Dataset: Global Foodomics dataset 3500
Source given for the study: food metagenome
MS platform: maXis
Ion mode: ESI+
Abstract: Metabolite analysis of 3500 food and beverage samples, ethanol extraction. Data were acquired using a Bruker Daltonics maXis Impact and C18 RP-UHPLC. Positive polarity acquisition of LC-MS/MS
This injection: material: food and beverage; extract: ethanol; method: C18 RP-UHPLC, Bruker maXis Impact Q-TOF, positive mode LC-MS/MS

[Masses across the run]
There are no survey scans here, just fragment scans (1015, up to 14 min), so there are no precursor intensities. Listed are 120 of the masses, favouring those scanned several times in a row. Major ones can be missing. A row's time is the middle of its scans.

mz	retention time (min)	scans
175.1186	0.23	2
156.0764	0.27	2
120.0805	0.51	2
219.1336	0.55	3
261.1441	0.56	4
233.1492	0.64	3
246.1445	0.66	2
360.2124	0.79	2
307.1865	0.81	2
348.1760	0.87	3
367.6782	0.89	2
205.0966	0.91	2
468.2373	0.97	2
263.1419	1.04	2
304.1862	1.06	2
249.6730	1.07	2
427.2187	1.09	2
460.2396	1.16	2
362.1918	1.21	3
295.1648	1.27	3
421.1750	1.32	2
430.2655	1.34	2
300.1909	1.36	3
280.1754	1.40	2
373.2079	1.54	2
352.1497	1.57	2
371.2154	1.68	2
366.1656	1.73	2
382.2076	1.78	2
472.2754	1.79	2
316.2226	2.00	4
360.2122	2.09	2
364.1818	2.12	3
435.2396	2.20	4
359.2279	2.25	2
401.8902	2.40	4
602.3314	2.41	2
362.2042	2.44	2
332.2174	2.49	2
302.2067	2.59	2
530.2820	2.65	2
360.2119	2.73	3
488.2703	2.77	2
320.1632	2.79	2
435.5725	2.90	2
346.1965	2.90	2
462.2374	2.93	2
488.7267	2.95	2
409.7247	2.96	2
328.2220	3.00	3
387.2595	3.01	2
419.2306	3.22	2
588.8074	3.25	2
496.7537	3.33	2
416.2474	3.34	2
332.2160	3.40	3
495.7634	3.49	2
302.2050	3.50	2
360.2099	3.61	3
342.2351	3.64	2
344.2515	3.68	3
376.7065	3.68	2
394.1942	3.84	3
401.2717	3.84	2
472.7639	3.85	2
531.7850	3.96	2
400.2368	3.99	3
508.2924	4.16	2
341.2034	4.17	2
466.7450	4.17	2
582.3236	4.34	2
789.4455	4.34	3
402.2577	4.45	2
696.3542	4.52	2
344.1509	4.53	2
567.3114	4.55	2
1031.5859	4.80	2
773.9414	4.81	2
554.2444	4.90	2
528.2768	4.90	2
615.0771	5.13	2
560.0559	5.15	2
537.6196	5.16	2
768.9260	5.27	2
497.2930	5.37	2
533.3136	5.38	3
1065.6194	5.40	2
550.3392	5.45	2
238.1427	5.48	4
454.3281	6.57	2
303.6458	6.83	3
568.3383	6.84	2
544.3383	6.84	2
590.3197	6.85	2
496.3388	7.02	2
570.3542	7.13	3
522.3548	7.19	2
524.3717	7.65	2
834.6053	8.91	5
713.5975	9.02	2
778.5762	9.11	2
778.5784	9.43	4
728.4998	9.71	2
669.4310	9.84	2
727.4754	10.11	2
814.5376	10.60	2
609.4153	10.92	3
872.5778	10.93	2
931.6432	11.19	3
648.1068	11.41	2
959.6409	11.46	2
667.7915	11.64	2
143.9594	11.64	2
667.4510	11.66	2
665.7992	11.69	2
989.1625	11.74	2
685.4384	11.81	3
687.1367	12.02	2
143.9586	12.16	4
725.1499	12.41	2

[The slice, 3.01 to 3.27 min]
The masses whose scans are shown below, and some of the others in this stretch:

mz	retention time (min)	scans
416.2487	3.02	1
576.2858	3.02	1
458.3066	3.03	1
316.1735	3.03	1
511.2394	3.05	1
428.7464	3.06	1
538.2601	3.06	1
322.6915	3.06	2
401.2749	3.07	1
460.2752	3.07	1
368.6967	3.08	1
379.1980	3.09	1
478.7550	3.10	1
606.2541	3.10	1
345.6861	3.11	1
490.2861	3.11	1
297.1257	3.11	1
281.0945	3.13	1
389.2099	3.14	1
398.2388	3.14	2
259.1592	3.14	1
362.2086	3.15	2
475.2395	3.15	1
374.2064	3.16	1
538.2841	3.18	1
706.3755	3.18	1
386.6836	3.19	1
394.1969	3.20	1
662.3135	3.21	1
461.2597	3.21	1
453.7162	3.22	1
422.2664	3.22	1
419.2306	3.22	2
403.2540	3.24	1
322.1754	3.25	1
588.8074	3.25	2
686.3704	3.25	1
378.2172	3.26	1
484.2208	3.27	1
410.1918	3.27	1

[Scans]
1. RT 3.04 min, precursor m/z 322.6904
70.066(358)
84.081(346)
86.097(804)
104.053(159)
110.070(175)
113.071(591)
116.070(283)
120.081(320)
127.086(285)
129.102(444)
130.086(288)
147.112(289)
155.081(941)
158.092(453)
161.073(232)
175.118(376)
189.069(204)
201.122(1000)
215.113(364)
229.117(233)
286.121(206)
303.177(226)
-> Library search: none. Formula: undetermined. Low-mass fragments fit 116.070 C5H10NO2+, 113.071 C5H9N2O+, 110.070 C5H8N3+, 86.097 C5H12N+, 84.081 C5H10N+.

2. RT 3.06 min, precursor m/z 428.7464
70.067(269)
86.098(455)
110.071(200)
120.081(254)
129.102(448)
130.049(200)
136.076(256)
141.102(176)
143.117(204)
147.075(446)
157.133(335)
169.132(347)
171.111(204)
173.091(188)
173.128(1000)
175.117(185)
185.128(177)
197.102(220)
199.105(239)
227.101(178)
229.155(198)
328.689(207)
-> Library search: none. Formula: undetermined. Low-mass fragments fit 173.091 C7H13N2O3+, 147.075 C5H11N2O3+, 136.076 C8H10NO+, 130.049 C5H8NO3+.

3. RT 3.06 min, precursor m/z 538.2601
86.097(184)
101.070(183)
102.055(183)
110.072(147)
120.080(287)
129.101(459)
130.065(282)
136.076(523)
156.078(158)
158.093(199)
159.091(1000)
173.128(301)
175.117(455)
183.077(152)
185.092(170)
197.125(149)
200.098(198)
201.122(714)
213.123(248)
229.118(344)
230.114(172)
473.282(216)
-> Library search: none. Formula: undetermined. Low-mass fragments fit 159.091 C10H11N2+, 136.076 C8H10NO+, 130.065 C9H8N+, 102.055 C4H8NO2+, 101.070 C4H9N2O+.

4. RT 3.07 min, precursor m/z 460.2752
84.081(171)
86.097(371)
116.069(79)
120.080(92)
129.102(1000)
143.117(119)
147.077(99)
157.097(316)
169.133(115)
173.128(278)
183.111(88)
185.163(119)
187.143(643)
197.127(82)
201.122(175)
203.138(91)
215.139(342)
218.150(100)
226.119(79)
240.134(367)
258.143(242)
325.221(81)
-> C20H38N5O7+; most likely C20H37N5O7 as [M+H]+. No structure assigned. Estimated probability 0.81.
Peak assignments: 84.081 C5H10N+ | 86.097 C5H12N+ | 143.117 C7H15N2O+ | 157.097 C7H13N2O2+ | 169.133 C9H17N2O+ | 173.128 C8H17N2O2+ | 185.163 C10H21N2O+ | 187.143 C9H19N2O2+ | 197.127 C10H17N2O2+ | 201.122 C9H17N2O3+ | 203.138 C9H19N2O3+ | 215.139 C10H19N2O3+ | 218.150 C9H20N3O3+ | 240.134 C11H18N3O3+ | 258.143 C11H20N3O4+

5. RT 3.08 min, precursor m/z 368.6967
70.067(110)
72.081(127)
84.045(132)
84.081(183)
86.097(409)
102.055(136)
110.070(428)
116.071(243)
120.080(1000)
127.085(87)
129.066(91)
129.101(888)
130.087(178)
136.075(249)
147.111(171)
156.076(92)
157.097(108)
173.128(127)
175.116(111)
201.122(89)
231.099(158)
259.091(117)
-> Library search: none. Formula: undetermined. Low-mass fragments fit 130.087 C6H12NO2+, 116.071 C5H10NO2+, 102.055 C4H8NO2+, 86.097 C5H12N+, 84.081 C5H10N+, 84.045 C4H6NO+, 72.081 C4H10N+.

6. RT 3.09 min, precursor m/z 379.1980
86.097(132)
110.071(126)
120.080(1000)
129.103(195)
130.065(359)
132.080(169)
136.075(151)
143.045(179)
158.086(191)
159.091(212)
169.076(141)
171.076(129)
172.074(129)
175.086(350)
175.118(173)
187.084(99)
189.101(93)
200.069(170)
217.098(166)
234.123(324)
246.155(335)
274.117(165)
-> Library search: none. Formula: undetermined. Low-mass fragments fit 171.076 C7H11N2O3+, 159.091 C10H11N2+, 132.080 C9H10N+, 130.065 C9H8N+, 86.097 C5H12N+.

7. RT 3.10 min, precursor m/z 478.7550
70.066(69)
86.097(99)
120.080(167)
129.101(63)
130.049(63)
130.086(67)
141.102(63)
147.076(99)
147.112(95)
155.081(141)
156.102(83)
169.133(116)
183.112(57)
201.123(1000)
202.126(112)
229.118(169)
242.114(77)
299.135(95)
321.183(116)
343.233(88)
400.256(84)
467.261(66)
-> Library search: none. Formula: undetermined. Low-mass fragments fit 147.112 C6H15N2O2+, 147.076 C5H11N2O3+, 130.049 C5H8NO3+, 86.097 C5H12N+, 70.066 C4H8N+.

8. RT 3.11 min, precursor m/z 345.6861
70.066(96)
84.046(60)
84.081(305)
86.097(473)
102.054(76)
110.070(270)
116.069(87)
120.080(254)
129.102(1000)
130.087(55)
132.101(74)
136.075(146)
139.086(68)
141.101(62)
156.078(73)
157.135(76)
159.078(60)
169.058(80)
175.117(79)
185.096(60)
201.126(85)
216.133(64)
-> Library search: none. Formula: undetermined. Low-mass fragments fit 102.054 C4H8NO2+, 86.097 C5H12N+, 84.081 C5H10N+.

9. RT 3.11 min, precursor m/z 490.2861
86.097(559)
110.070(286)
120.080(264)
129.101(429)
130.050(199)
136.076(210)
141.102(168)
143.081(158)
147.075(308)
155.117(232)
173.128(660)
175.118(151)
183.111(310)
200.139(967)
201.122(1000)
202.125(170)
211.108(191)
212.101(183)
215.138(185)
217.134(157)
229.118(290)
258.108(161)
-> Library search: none. Formula: undetermined. Low-mass fragments fit 147.075 C5H11N2O3+, 136.076 C8H10NO+, 130.050 C5H8NO3+, 110.070 C5H8N3+, 86.097 C5H12N+.

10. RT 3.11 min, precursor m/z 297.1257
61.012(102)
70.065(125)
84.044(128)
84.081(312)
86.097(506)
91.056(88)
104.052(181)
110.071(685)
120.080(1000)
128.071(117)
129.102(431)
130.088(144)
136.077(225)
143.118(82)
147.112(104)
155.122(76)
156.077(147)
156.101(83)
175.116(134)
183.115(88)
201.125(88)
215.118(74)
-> [M+H]+ of C14H20N2O3S; probably H-Met-Phe-OH, CSCCC(N)C(=O)NC(Cc1ccccc1)C(=O)O or a near isomer. This scan alone may not settle the call. Estimated probability 0.76.
Possible structures for C14H20N2O3S [M+H]+ (probability): H-Met-Phe-OH, CSCCC(N)C(=O)NC(Cc1ccccc1)C(=O)O, p=25% | not listed, p=75%
Peak assignments: 70.065 C4H8N+ | 84.044 C4H6NO+ | 84.081 C5H10N+ | 86.097 C5H12N+ | 104.052 C4H10NS+ (loss of C10H11NO3) | 128.071 C6H10NO2+ (loss of C8H11NOS) | 143.118 C7H15N2O+ (loss of C7H6O2S) | 147.112 C6H15N2O2+ (loss of C8H6OS) | 156.101 C8H14NO2+ (loss of C6H7NOS) | 215.118 C13H15N2O+

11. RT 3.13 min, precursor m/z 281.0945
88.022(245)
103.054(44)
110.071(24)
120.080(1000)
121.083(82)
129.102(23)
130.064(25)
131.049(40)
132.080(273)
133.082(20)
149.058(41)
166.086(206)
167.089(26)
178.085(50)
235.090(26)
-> [M+H]+ of C13H16N2O3S; probably 3-phenyl-2-(1,3-thiazolidine-4-carbonylamino)propanoic acid, O=C(O)C(Cc1ccccc1)NC(=O)C1CSCN1 or a near isomer. Estimated probability 0.72.
Peak assignments: 88.022 C3H6NS+ (loss of C10H11NO3) | 103.054 C8H7+ (loss of C5H10N2O3S) | 131.049 C9H7O+ (loss of C4H10N2O2S) | 132.080 C9H10N+ (loss of C4H7NO3S) | 149.058 C9H9O2+ (loss of C4H8N2OS) | 166.086 C9H12NO2+ (loss of C4H5NOS) | 178.085 C10H12NO2+ (loss of C3H5NOS)

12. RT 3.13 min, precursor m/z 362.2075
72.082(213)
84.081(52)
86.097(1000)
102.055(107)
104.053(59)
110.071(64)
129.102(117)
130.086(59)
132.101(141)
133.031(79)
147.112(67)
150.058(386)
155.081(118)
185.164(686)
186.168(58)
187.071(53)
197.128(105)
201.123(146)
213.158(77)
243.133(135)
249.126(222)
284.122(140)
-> C16H32N3O4S+; most likely C16H31N3O4S as [M+H]+. No structure assigned. Estimated probability 0.91. Likely class: Polypeptides.
Possible structures for C16H31N3O4S [M+H]+ (probability): Ile-Val-Met, CCC(C)C(N)C(=O)NC(C(=O)NC(CCSC)C(=O)O)C(C)C, p=19% | Leu-Val-Met, CSCCC(NC(=O)C(NC(=O)C(N)CC(C)C)C(C)C)C(=O)O, p=5% | Val-Ile-Met, CCC(C)C(NC(=O)C(N)C(C)C)C(=O)NC(CCSC)C(=O)O, p=4% | not listed, p=72%
Peak assignments: 72.082 C4H10N+ | 84.081 C5H10N+ | 86.097 C5H12N+ | 102.055 C4H8NO2+ | 104.053 C4H10NS+ | 110.071 C5H8N3+ | 130.086 C6H12NO2+ | 132.101 C6H14NO2+ | 133.031 C5H9O2S+ | 147.112 C6H15N2O2+ | 150.058 C5H12NO2S+ | 155.081 C7H11N2O2+ | 185.164 C10H21N2O+ (loss of C6H11NO3S) | 187.071 C7H11N2O4+ (loss of C9H21NS) | 197.128 C10H17N2O2+ (loss of C6H15NO2S) | 201.123 C9H17N2O3+ (loss of C7H15NOS) | 213.158 C11H21N2O2+ (loss of C5H11NO2S) | 243.133 C11H19N2O4+ (loss of C5H13NS) | 249.126 C10H21N2O3S+ (loss of C6H11NO)

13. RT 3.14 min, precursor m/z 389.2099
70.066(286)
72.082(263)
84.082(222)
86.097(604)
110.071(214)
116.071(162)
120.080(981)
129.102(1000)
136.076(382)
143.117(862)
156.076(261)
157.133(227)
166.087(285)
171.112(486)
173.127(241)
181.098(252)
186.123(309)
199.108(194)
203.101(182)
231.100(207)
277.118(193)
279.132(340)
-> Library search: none. Formula: undetermined. Low-mass fragments fit 166.087 C9H12NO2+, 156.076 C6H10N3O2+, 136.076 C8H10NO+, 116.071 C5H10NO2+, 86.097 C5H12N+.

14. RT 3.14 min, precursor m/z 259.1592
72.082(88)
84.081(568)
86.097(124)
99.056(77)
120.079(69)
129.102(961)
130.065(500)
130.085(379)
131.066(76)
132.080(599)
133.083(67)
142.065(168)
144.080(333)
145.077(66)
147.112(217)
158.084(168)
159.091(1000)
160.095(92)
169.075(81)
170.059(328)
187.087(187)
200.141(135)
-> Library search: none. Formula: undetermined. Low-mass fragments fit 99.056 C4H7N2O+, 86.097 C5H12N+, 84.081 C5H10N+.

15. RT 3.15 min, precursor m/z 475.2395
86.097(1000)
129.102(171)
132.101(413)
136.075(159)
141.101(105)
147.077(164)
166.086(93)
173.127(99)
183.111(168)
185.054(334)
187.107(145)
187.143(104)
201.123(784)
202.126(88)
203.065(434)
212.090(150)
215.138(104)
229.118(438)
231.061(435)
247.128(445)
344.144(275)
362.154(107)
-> Tentative composition C20H35N4O9+. Estimated probability 0.56.
Peak assignments: 86.097 C5H12N+ | 132.101 C6H14NO2+ | 136.075 C8H10NO+ | 141.101 C7H13N2O+ | 147.077 C5H11N2O3+ | 166.086 C9H12NO2+ | 173.127 C8H17N2O2+ | 183.111 C9H15N2O2+ | 185.054 C7H9N2O4+ | 187.107 C8H15N2O3+ | 187.143 C9H19N2O2+ | 201.123 C9H17N2O3+ | 203.065 C7H11N2O5+ | 212.090 C10H14NO4+ | 215.138 C10H19N2O3+ | 229.118 C10H17N2O4+ | 231.061 C8H11N2O6+ | 247.128 C10H19N2O5+ | 344.144 C14H22N3O7+ (loss of C6H13NO2) | 362.154 C14H24N3O8+ (loss of C6H11NO)

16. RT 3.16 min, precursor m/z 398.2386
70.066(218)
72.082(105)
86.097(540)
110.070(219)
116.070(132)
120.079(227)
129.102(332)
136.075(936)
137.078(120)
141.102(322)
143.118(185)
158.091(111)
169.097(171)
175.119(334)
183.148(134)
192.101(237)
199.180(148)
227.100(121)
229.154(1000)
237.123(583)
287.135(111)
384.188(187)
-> Tentative composition C18H32N5O5+. The call may need more than this one scan. Estimated probability 0.66.
Peak assignments: 72.082 C4H10N+ | 86.097 C5H12N+ | 116.070 C5H10NO2+ | 136.075 C8H10NO+ | 141.102 C7H13N2O+ | 143.118 C7H15N2O+ | 169.097 C8H13N2O2+ | 175.119 C6H15N4O2+ | 183.148 C10H19N2O+ | 192.101 C11H14NO2+ | 199.180 C11H23N2O+ (loss of C7H9N3O4) | 227.100 C8H13N5O3+• | 229.154 C11H21N2O3+ (loss of C7H11N3O2) | 237.123 C12H17N2O3+ (loss of C6H15N3O2) | 287.135 C11H19N4O5+ (loss of C7H13N)

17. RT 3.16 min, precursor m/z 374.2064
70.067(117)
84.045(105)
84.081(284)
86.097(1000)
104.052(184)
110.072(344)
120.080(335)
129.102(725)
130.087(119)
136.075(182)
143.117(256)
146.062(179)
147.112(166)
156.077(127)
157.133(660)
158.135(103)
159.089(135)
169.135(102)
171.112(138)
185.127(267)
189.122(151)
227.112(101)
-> Tentative composition C20H28N3O4+. Another ion of the same compound would help confirm this. Estimated probability 0.89.
Peak assignments: 84.045 C4H6NO+ | 84.081 C5H10N+ | 86.097 C5H12N+ | 110.072 C5H8N3+ | 136.075 C8H10NO+ | 143.117 C7H15N2O+ | 147.112 C6H15N2O2+ | 156.077 C6H10N3O2+ | 157.133 C8H17N2O+ | 171.112 C8H15N2O2+ | 185.127 C9H17N2O2+ (loss of C11H11NO2) | 189.122 C8H17N2O3+ (loss of C12H11NO)

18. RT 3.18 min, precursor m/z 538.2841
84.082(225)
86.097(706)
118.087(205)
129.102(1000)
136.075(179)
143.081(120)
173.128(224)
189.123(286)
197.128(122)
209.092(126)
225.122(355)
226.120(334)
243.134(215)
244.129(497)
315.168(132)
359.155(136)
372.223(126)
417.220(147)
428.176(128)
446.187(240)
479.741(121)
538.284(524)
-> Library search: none. Formula: undetermined. Low-mass fragments fit 143.081 C6H11N2O2+, 118.087 C5H12NO2+, 86.097 C5H12N+, 84.082 C5H10N+.

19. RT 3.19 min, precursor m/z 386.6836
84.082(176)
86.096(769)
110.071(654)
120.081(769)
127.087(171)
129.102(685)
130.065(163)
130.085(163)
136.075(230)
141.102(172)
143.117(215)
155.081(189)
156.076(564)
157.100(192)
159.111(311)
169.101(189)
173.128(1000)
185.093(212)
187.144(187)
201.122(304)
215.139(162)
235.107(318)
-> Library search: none. Formula: undetermined. Low-mass fragments fit 169.101 C13H13+, 130.065 C9H8N+, 127.087 C6H11N2O+, 86.096 C5H12N+.

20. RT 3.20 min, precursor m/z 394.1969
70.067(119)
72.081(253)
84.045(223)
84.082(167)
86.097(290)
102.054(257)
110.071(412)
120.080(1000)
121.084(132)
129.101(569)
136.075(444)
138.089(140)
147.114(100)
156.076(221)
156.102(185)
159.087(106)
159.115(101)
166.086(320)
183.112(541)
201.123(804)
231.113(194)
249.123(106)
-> Level 3: C19H27N3O6 | [M+H]+ | Glu-Val-Phe or isomer | CC(C)C(NC(=O)C(N)CCC(=O)O)C(=O)NC(Cc1ccccc1)C(=O)O.
Peak assignments: 72.081 C4H10N+ | 86.097 C5H12N+ | 102.054 C4H8NO2+ | 110.071 C5H8N3+ | 136.075 C8H10NO+ | 156.076 C6H10N3O2+ | 156.102 C8H14NO2+ | 166.086 C9H12NO2+ | 183.112 C9H15N2O2+ | 201.123 C9H17N2O3+ (loss of C10H11NO3)

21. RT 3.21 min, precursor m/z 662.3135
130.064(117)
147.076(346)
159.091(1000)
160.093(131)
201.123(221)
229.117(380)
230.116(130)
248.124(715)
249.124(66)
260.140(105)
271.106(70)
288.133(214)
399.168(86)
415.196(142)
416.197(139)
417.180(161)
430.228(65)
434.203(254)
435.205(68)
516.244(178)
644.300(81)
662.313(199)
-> Tentative composition C30H44N7O10+. Estimated probability 0.79.
Possible structures for C30H43N7O10 [M+H]+ (probability): CC(NC(=O)CNC(=O)C(NC(=O)C(NC(=O)C(CCC(=O)O)NC(=O)C(N)Cc1c[nH]c2ccccc12)C(C)C)C(C)O)C(=O)O (in silico), p=6% | CC(C)CC(NC(=O)C(N)Cc1c[nH]c2ccccc12)C(=O)NC(CCC(=O)O)C(=O)NC(CC(N)=O)C(=O)NC(C(=O)O)C(C)O, p=5% | CC(NC(=O)CN)C(=O)NC(CCC(=O)O)C(=O)NC(C(=O)NC(Cc1c[nH]c2ccccc12)C(=O)NC(C(=O)O)C(C)C)C(C)O, p=4% | CC(C)C(NC(=O)C(CCC(=O)O)NC(=O)C(N)Cc1c[nH]c2ccccc12)C(=O)NC(C(=O)NC(CCC(N)=O)C(=O)O)C(C)O (in silico), p=4% | not listed, p=81%
Peak assignments: 130.064 C9H8N+ | 147.076 C5H11N2O3+ | 159.091 C10H11N2+ | 201.123 C9H17N2O3+ | 229.117 C10H17N2O4+ | 271.106 C15H15N2O3+ | 288.133 C15H18N3O3+ | 416.197 C13H30N5O10+ | 430.228 C18H32N5O7+ | 516.244 C25H34N5O7+ (loss of C5H10N2O3) | 644.300 C30H42N7O9+ (loss of H2O) | 662.313 precursor

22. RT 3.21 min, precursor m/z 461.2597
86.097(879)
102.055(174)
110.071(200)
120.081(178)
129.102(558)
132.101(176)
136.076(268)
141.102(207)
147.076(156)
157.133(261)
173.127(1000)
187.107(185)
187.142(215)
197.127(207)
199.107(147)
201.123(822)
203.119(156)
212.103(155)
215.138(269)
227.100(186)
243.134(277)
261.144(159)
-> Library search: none. Candidate ion formulas, none certain: C20H37N4O8+ 0.13. Low-mass fragments fit 147.076 C5H11N2O3+, 136.076 C8H10NO+, 110.071 C5H8N3+, 102.055 C4H8NO2+, 86.097 C5H12N+.

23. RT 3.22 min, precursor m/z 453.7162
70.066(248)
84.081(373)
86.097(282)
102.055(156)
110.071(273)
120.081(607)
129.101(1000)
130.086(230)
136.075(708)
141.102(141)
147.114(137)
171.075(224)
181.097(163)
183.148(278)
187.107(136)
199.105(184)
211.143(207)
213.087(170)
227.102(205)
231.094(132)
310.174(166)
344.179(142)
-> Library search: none. Formula: undetermined. Low-mass fragments fit 171.075 C7H11N2O3+, 102.055 C4H8NO2+, 86.097 C5H12N+, 84.081 C5H10N+.

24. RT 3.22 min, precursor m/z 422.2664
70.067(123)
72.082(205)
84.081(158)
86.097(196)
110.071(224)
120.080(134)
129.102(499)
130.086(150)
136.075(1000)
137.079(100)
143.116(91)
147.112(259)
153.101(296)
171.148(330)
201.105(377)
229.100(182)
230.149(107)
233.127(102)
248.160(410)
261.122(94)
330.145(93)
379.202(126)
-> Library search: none. Formula: undetermined. Low-mass fragments fit 147.112 C6H15N2O2+, 86.097 C5H12N+, 84.081 C5H10N+.

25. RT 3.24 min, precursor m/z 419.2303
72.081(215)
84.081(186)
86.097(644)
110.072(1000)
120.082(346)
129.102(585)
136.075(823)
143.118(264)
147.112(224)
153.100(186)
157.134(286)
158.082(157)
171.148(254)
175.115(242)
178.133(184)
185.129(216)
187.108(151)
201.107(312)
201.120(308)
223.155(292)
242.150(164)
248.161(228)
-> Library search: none. Formula: undetermined. Low-mass fragments fit 157.134 C8H17N2O+, 147.112 C6H15N2O2+, 143.118 C7H15N2O+, 86.097 C5H12N+, 84.081 C5H10N+, 72.081 C4H10N+.

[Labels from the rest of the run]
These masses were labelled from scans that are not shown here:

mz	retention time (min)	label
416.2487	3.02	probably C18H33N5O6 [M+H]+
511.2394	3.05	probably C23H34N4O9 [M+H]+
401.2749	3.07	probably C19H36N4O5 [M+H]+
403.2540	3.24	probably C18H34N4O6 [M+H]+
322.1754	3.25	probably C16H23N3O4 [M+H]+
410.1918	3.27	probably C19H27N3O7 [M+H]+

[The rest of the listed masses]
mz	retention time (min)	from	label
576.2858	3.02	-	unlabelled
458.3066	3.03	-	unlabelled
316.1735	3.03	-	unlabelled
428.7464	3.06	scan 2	unlabelled
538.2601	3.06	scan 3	unlabelled
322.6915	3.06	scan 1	unlabelled
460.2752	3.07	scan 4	probably C20H37N5O7 [M+H]+
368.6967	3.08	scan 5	unlabelled
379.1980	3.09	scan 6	unlabelled
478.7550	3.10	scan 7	unlabelled
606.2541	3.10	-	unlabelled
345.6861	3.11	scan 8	unlabelled
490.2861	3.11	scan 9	unlabelled
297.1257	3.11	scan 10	likely H-Met-Phe-OH or an isomer, C14H20N2O3S [M+H]+
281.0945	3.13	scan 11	likely 3-phenyl-2-(1,3-thiazolidine-4-carbonylamino)propanoic acid or an isomer, C13H16N2O3S [M+H]+
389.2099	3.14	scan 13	unlabelled
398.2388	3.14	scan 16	tentatively C18H32N5O5+
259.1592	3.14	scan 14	unlabelled
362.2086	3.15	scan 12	probably C16H31N3O4S [M+H]+
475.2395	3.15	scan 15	tentatively C20H35N4O9+
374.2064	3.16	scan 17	tentatively C20H28N3O4+
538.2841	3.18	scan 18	unlabelled
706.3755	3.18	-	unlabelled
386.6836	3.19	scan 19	unlabelled
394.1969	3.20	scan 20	tentatively Glu-Val-Phe or an isomer, C19H27N3O6 [M+H]+
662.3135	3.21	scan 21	tentatively C30H44N7O10+
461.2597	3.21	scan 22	unlabelled
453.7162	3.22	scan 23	unlabelled
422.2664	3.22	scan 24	unlabelled
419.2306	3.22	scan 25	unlabelled
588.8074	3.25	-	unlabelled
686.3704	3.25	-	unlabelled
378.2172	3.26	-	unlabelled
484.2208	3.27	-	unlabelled